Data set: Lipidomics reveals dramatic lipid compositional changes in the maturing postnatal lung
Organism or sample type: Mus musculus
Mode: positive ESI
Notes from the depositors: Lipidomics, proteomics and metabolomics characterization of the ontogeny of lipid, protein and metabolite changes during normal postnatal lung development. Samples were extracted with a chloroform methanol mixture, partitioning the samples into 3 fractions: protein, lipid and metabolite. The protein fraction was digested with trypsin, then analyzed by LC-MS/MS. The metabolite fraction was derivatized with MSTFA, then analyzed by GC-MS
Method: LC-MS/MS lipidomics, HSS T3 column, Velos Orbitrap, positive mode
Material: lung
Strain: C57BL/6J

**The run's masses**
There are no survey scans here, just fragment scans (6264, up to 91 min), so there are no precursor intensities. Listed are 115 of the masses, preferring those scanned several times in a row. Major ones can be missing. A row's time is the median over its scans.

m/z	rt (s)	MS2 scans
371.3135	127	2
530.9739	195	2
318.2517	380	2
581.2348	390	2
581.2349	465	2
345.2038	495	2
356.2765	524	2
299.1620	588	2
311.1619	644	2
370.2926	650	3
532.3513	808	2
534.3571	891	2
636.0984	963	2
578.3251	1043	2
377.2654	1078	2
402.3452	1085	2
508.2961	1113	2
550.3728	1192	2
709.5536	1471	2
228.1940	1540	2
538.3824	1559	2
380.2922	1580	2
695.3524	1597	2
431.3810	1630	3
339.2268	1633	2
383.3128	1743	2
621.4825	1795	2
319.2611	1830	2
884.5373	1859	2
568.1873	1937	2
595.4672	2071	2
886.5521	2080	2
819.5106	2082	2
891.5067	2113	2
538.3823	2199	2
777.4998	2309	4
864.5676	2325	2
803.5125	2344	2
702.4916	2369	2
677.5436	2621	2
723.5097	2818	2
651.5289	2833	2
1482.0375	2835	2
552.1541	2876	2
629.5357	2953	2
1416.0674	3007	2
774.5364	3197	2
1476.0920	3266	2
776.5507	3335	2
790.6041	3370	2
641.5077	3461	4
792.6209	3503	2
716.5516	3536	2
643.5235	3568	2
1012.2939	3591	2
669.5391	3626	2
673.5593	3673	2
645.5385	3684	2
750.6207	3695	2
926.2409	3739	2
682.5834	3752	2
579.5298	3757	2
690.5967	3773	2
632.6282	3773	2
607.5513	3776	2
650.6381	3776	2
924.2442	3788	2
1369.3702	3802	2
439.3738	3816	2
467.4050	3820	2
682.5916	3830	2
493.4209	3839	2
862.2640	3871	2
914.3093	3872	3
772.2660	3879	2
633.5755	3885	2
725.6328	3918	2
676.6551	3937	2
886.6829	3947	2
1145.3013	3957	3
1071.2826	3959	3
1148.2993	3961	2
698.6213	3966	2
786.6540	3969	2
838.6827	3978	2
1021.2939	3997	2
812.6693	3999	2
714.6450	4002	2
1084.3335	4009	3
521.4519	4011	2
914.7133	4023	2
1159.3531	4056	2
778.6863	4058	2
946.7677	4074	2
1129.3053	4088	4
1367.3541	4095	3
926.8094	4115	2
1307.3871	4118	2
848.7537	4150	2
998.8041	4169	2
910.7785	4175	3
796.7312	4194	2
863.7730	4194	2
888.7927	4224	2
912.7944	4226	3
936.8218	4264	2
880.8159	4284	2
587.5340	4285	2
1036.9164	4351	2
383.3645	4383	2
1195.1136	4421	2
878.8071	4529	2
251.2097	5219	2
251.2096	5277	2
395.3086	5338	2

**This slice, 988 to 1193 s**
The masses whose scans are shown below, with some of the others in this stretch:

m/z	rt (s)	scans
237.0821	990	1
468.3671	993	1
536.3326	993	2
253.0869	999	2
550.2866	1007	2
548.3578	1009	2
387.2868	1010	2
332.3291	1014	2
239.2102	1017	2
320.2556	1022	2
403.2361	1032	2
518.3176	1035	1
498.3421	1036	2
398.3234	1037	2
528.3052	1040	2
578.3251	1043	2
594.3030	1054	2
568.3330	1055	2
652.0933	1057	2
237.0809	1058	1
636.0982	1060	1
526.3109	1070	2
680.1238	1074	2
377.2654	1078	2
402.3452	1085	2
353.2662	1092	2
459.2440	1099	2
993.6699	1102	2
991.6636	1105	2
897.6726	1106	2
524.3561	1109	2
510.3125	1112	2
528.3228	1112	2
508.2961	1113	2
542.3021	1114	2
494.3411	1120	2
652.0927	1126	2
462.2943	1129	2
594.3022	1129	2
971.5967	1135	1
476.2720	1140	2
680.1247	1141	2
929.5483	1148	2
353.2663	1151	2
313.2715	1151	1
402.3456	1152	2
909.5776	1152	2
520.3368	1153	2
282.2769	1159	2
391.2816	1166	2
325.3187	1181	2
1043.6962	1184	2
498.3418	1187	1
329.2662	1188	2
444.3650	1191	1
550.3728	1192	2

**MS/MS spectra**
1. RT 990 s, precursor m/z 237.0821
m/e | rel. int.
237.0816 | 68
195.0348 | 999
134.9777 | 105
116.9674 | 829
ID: Likely inorganic or metal-containing ion. (p = 0.93)

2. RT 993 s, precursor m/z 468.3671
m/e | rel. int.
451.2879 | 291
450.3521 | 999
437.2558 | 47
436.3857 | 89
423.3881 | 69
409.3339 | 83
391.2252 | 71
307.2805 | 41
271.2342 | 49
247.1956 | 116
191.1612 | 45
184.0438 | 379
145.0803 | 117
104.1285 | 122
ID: Best ion formula, uncertain: C27H50NO5+. A better scan would help confirm this.

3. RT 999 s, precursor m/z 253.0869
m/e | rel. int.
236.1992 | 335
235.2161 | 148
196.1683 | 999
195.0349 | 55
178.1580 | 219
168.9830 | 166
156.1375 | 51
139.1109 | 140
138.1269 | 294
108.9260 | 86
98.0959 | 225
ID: Low-mass fragments fit 139.1109 C9H15O+.

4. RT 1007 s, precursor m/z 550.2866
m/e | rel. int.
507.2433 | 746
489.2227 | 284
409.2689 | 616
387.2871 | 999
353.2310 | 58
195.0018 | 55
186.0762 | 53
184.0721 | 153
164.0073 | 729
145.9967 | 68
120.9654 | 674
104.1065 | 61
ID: Composition C27H46NNaO7P+; not identified further. (p = 0.96). Likely class: Glycerophospholipids.
Peak formulas, by exact mass:
104.1065 = C5H14NO+
145.9967 = C2H6NNaO3P+
164.0073 = C2H8NNaO4P+
195.0018 = C3H9NaO6P+
387.2871 = C25H39O3+ (C2H7NNaO4P lost)
409.2689 = C25H38NaO3+ (C2H8NO4P lost)
507.2433 = C25H41NaO7P+ (C2H5N lost)

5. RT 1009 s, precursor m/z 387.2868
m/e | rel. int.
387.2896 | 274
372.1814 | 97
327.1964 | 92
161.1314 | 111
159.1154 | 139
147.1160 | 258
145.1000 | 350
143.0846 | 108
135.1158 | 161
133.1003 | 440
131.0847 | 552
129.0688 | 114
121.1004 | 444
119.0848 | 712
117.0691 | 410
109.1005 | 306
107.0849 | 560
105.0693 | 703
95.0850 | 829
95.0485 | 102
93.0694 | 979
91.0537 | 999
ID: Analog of *OCC1CO1 with * = one 20:4 acyl chain; mass difference +26.0157, +C2H2. Ion C25H39O3+, neutral C25H38O3. Probably C2H2 more (two carbons and a double bond); the site is not known. Treat the relationship as a lead only.
Peak formulas, by exact mass:
91.0537 = C7H7+
93.0694 = C7H9+
95.0485 = C6H7O+
95.0850 = C7H11+
105.0693 = C8H9+
107.0849 = C8H11+
109.1005 = C8H13+
117.0691 = C9H9+
119.0848 = C9H11+
121.1004 = C9H13+
129.0688 = C10H9+
131.0847 = C10H11+
133.1003 = C10H13+
135.1158 = C10H15+
143.0846 = C11H11+
145.1000 = C11H13+
147.1160 = C11H15+
159.1154 = C12H15+
161.1314 = C12H17+
387.2896 = C25H39O3+ (precursor)

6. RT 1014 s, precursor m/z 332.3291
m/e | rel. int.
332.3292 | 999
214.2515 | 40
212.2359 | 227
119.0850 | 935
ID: C23H42N+; most likely C23H42N as [M]+. No structure assigned. (p = 0.90).
Peak formulas, by exact mass:
119.0850 = C9H11+
212.2359 = C14H30N+ (C9H12 lost)
214.2515 = C14H32N+ (C9H10 lost)
332.3292 = C23H42N+ (precursor)
Ranked candidates for C23H42N [M]+:
dodecyl-[(4-ethylphenyl)methyl]-dimethylazanium, CCCCCCCCCCCC[N+](C)(C)Cc1ccc(CC)cc1 0.56
none of these 0.44

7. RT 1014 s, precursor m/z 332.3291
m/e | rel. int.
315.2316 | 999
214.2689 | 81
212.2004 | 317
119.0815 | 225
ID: Composition C23H42N+; not identified further. A better scan would help confirm this. Some main peaks are unassigned, so the spectrum may be mixed.

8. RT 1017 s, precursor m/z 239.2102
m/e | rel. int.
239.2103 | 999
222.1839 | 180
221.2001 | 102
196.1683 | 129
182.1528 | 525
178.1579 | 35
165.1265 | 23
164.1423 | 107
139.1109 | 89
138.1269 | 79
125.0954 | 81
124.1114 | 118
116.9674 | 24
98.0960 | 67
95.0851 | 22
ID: C14H27N2O+; most likely C14H26N2O as [M+H]+. No structure assigned. (p = 0.72).
Peak formulas, by exact mass:
95.0851 = C7H11+ (C7H16N2O lost)
98.0960 = C6H12N+ (C8H15NO lost)
124.1114 = C8H14N+ (C6H13NO lost)
125.0954 = C8H13O+ (C6H14N2 lost)
138.1269 = C9H16N+ (C5H11NO lost)
139.1109 = C9H15O+ (C5H12N2 lost)
164.1423 = C11H18N+ (C3H9NO lost)
165.1265 = C11H17O+ (C3H10N2 lost)
178.1579 = C12H20N+ (C2H7NO lost)
182.1528 = C11H20NO+ (C3H7N lost)
196.1683 = C12H22NO+ (C2H5N lost)
221.2001 = C14H25N2+ (H2O lost)
222.1839 = C14H24NO+ (NH3 lost)
239.2103 = C14H27N2O+ (precursor)

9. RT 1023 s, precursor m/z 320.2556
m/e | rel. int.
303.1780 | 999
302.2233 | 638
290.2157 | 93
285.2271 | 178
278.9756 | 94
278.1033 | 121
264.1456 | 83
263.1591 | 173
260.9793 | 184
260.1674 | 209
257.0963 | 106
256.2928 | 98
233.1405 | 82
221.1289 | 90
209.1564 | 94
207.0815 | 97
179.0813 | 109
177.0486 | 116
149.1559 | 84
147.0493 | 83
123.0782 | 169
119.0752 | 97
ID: Best ion formula, uncertain: C20H34NO2+. Some main peaks are unassigned, so the spectrum may be mixed.

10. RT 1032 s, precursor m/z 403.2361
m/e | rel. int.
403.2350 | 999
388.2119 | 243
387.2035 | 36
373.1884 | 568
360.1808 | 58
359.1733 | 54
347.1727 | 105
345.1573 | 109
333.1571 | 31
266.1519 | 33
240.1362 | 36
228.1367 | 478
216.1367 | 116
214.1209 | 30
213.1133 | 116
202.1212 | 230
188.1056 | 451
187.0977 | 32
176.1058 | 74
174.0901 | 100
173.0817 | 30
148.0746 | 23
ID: Best ion formula, uncertain: C26H31N2O2+. A better scan would help confirm this. (p = 0.73).
Peak formulas, by exact mass:
148.0746 = C9H10NO+
174.0901 = C11H12NO+
176.1058 = C11H14NO+
188.1056 = C12H14NO+
202.1212 = C13H16NO+
213.1133 = C14H15NO+•
214.1209 = C14H16NO+ (C12H15NO lost)
216.1367 = C14H18NO+ (C12H13NO lost)
228.1367 = C15H18NO+ (C11H13NO lost)
240.1362 = C16H18NO+ (C10H13NO lost)
266.1519 = C18H20NO+ (C8H11NO lost)
333.1571 = C21H21N2O2+ (C5H10 lost)
345.1573 = C22H21N2O2+ (C4H10 lost)
347.1727 = C22H23N2O2+ (C4H8 lost)
359.1733 = C23H23N2O2+ (C3H8 lost)
360.1808 = C23H24N2O2+•
373.1884 = C24H25N2O2+ (C2H6 lost)
387.2035 = C25H27N2O2+ (CH4 lost)
388.2119 = C25H28N2O2+•
403.2350 = C26H31N2O2+ (precursor)

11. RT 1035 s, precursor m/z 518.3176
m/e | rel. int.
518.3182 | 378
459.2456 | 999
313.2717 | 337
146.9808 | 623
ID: A weak lead: LPC 16:0, C24H50NO7P, [M+Na]+. (p = 0.64).
Peak formulas, by exact mass:
146.9808 = C2H5NaO4P+
313.2717 = C19H37O3+
459.2456 = C21H41NaO7P+ (C3H9N lost)
518.3182 = C24H50NNaO7P+ (precursor)

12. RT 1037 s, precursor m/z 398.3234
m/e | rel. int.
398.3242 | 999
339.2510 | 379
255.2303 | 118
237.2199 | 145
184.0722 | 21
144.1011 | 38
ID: Composition C23H44NO4+; not identified further. (p = 1.00). Likely class: Fatty Acyls.
Peak formulas, by exact mass:
144.1011 = C7H14NO2+
237.2199 = C16H29O+ (C7H15NO3 lost)
255.2303 = C16H31O2+ (C7H13NO2 lost)
339.2510 = C20H35O4+ (C3H9N lost)
398.3242 = C23H44NO4+ (precursor)

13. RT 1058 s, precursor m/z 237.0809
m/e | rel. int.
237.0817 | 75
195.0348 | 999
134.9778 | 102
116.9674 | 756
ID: Likely inorganic or metal-containing ion. (p = 0.93)

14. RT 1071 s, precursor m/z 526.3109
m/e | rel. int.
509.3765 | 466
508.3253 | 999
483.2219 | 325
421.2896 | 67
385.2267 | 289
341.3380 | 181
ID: Best ion formula, uncertain: C24H49NO9P+. A better scan would help confirm this. Some main peaks are unassigned, so the spectrum may be mixed.

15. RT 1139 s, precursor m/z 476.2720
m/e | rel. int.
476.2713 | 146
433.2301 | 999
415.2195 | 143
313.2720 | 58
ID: [M+Na]+ of LPE 16:0, C21H44NO7P; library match, given at the level the spectrum supports.
Peak formulas, by exact mass:
313.2720 = C19H37O3+ (C2H7NNaO4P lost)
415.2195 = C19H37NaO6P+ (C2H7NO lost)
433.2301 = C19H39NaO7P+ (C2H5N lost)
476.2713 = C21H44NNaO7P+ (precursor)

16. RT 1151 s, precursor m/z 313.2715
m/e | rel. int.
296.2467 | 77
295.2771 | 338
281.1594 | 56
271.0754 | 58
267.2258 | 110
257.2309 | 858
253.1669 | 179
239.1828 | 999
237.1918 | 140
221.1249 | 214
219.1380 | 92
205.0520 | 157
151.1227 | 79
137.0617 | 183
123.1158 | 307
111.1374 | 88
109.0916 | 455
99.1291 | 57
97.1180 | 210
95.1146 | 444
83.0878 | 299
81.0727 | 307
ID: Low-mass fragments fit 123.1158 C9H15+.

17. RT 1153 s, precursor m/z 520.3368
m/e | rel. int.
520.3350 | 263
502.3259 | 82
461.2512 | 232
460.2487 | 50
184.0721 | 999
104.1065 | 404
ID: [M+H]+ of LPC 18:2, C26H50NO7P (rule-based lipid annotation).
Peak formulas, by exact mass:
104.1065 = C5H14NO+
184.0721 = C5H15NO4P+
502.3259 = C26H49NO6P+ (H2O lost)
520.3350 = C26H51NO7P+ (precursor)

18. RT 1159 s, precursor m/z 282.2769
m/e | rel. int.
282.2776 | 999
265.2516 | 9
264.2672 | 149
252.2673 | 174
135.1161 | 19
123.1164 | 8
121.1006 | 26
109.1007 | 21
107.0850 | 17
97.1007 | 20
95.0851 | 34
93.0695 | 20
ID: Composition C18H36NO+; not identified further. (p = 1.00).
Peak formulas, by exact mass:
93.0695 = C7H9+
95.0851 = C7H11+ (C11H25NO lost)
97.1007 = C7H13+ (C11H23NO lost)
107.0850 = C8H11+
109.1007 = C8H13+ (C10H23NO lost)
121.1006 = C9H13+
123.1164 = C9H15+ (C9H21NO lost)
135.1161 = C10H15+
252.2673 = C17H34N+ (CH2O lost)
264.2672 = C18H34N+ (H2O lost)
265.2516 = C18H33O+ (NH3 lost)
282.2776 = C18H36NO+ (precursor)

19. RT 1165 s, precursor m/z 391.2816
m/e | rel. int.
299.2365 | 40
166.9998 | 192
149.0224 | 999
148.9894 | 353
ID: Composition C24H39O4+; not identified further. (p = 0.92).
Peak formulas, by exact mass:
149.0224 = C8H5O3+
299.2365 = C21H31O+ (C3H8O3 lost)
Ranked candidates for C24H38O4 [M+H]+:
Dioctyl Phthalate, CCCCCCCCOC(=O)c1ccccc1C(=O)OCCCCCCCC 0.05
Diisooctyl phthalate, CC(C)CCCCCOC(=O)c1ccccc1C(=O)OCCCCCC(C)C 0.05
Di-n-2-propylpentylphthalate, CCCC(CCC)COC(=O)c1ccccc1C(=O)OCC(CCC)CCC 0.04
none of these 0.86

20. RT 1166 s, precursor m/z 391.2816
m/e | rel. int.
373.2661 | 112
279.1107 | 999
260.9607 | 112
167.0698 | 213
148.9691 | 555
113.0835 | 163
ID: Composition C24H39O4+; not identified further. A better scan would help confirm this. Some main peaks are unassigned, so the spectrum may be mixed.

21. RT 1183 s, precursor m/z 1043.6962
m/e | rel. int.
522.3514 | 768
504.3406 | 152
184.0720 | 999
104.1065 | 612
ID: Composition C52H105N2O14P2+; not identified further. (p = 0.99).
Peak formulas, by exact mass:
104.1065 = C5H14NO+
184.0720 = C5H15NO4P+
504.3406 = C26H51NO6P+

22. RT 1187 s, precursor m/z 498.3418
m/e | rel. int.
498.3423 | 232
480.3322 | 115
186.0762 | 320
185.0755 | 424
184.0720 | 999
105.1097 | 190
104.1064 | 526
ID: Best ion formula, uncertain: C24H51NO7P+. What was isolated is the M+2 isotope of that ion. (p = 0.74)

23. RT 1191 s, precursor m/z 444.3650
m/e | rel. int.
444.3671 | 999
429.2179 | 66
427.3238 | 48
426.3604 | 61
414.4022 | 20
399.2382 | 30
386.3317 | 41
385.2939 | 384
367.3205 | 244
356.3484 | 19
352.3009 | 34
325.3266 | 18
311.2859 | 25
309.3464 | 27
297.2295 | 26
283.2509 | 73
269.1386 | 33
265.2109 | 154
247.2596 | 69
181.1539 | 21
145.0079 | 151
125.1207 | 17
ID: Best ion formula, uncertain: C25H50NO5+.

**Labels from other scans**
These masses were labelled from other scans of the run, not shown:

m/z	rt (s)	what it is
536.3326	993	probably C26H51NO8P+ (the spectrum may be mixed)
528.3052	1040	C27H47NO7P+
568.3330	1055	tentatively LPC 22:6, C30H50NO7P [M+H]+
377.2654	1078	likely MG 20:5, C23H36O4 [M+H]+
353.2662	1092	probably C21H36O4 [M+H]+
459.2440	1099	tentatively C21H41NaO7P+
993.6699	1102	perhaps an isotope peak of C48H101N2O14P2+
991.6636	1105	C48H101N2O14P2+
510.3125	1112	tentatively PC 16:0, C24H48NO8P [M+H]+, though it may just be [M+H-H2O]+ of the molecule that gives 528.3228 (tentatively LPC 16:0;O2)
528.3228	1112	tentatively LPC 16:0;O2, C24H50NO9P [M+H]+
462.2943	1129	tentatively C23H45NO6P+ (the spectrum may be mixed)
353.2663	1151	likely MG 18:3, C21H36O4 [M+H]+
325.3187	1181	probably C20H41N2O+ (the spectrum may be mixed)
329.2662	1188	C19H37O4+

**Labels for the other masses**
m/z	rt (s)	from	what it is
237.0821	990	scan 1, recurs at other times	probably an inorganic or metal-containing ion (perhaps background, or a peak's tail)
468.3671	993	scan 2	tentatively C27H50NO5+
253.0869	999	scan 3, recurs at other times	unlabelled (perhaps background, or a peak's tail)
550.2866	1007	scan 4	C27H46NNaO7P+
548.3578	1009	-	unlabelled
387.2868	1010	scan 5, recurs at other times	C25H39O3+ (perhaps background, or a peak's tail)
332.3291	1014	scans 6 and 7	probably C23H42N [M]+
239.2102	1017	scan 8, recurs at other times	probably C14H26N2O [M+H]+ (perhaps background, or a peak's tail)
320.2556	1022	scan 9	tentatively C20H34NO2+ (the spectrum may be mixed)
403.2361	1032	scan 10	tentatively C26H31N2O2+
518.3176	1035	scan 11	tentatively LPC 16:0, C24H50NO7P [M+Na]+
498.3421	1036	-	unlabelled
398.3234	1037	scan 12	C23H44NO4+
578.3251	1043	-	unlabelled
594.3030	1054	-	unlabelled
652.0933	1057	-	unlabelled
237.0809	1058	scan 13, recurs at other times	probably an inorganic or metal-containing ion (perhaps background, or a peak's tail)
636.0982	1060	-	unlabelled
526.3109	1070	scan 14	tentatively C24H49NO9P+ (the spectrum may be mixed)
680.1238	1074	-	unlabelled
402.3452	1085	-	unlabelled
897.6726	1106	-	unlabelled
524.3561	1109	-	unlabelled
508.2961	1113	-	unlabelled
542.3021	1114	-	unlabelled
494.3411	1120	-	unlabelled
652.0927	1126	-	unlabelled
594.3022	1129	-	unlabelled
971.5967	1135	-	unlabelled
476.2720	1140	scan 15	putatively LPE 16:0, C21H44NO7P [M+Na]+
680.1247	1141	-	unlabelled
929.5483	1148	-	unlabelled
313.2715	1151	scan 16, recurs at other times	unlabelled (perhaps background, or a peak's tail)
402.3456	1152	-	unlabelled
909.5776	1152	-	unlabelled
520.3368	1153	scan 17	LPC 18:2, C26H50NO7P [M+H]+
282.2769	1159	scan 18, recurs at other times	C18H36NO+ (perhaps background, or a peak's tail)
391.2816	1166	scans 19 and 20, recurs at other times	C24H39O4+ (perhaps background, or a peak's tail)
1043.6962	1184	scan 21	C52H105N2O14P2+
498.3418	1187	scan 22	perhaps an isotope peak of C24H51NO7P+
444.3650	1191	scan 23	tentatively C25H50NO5+
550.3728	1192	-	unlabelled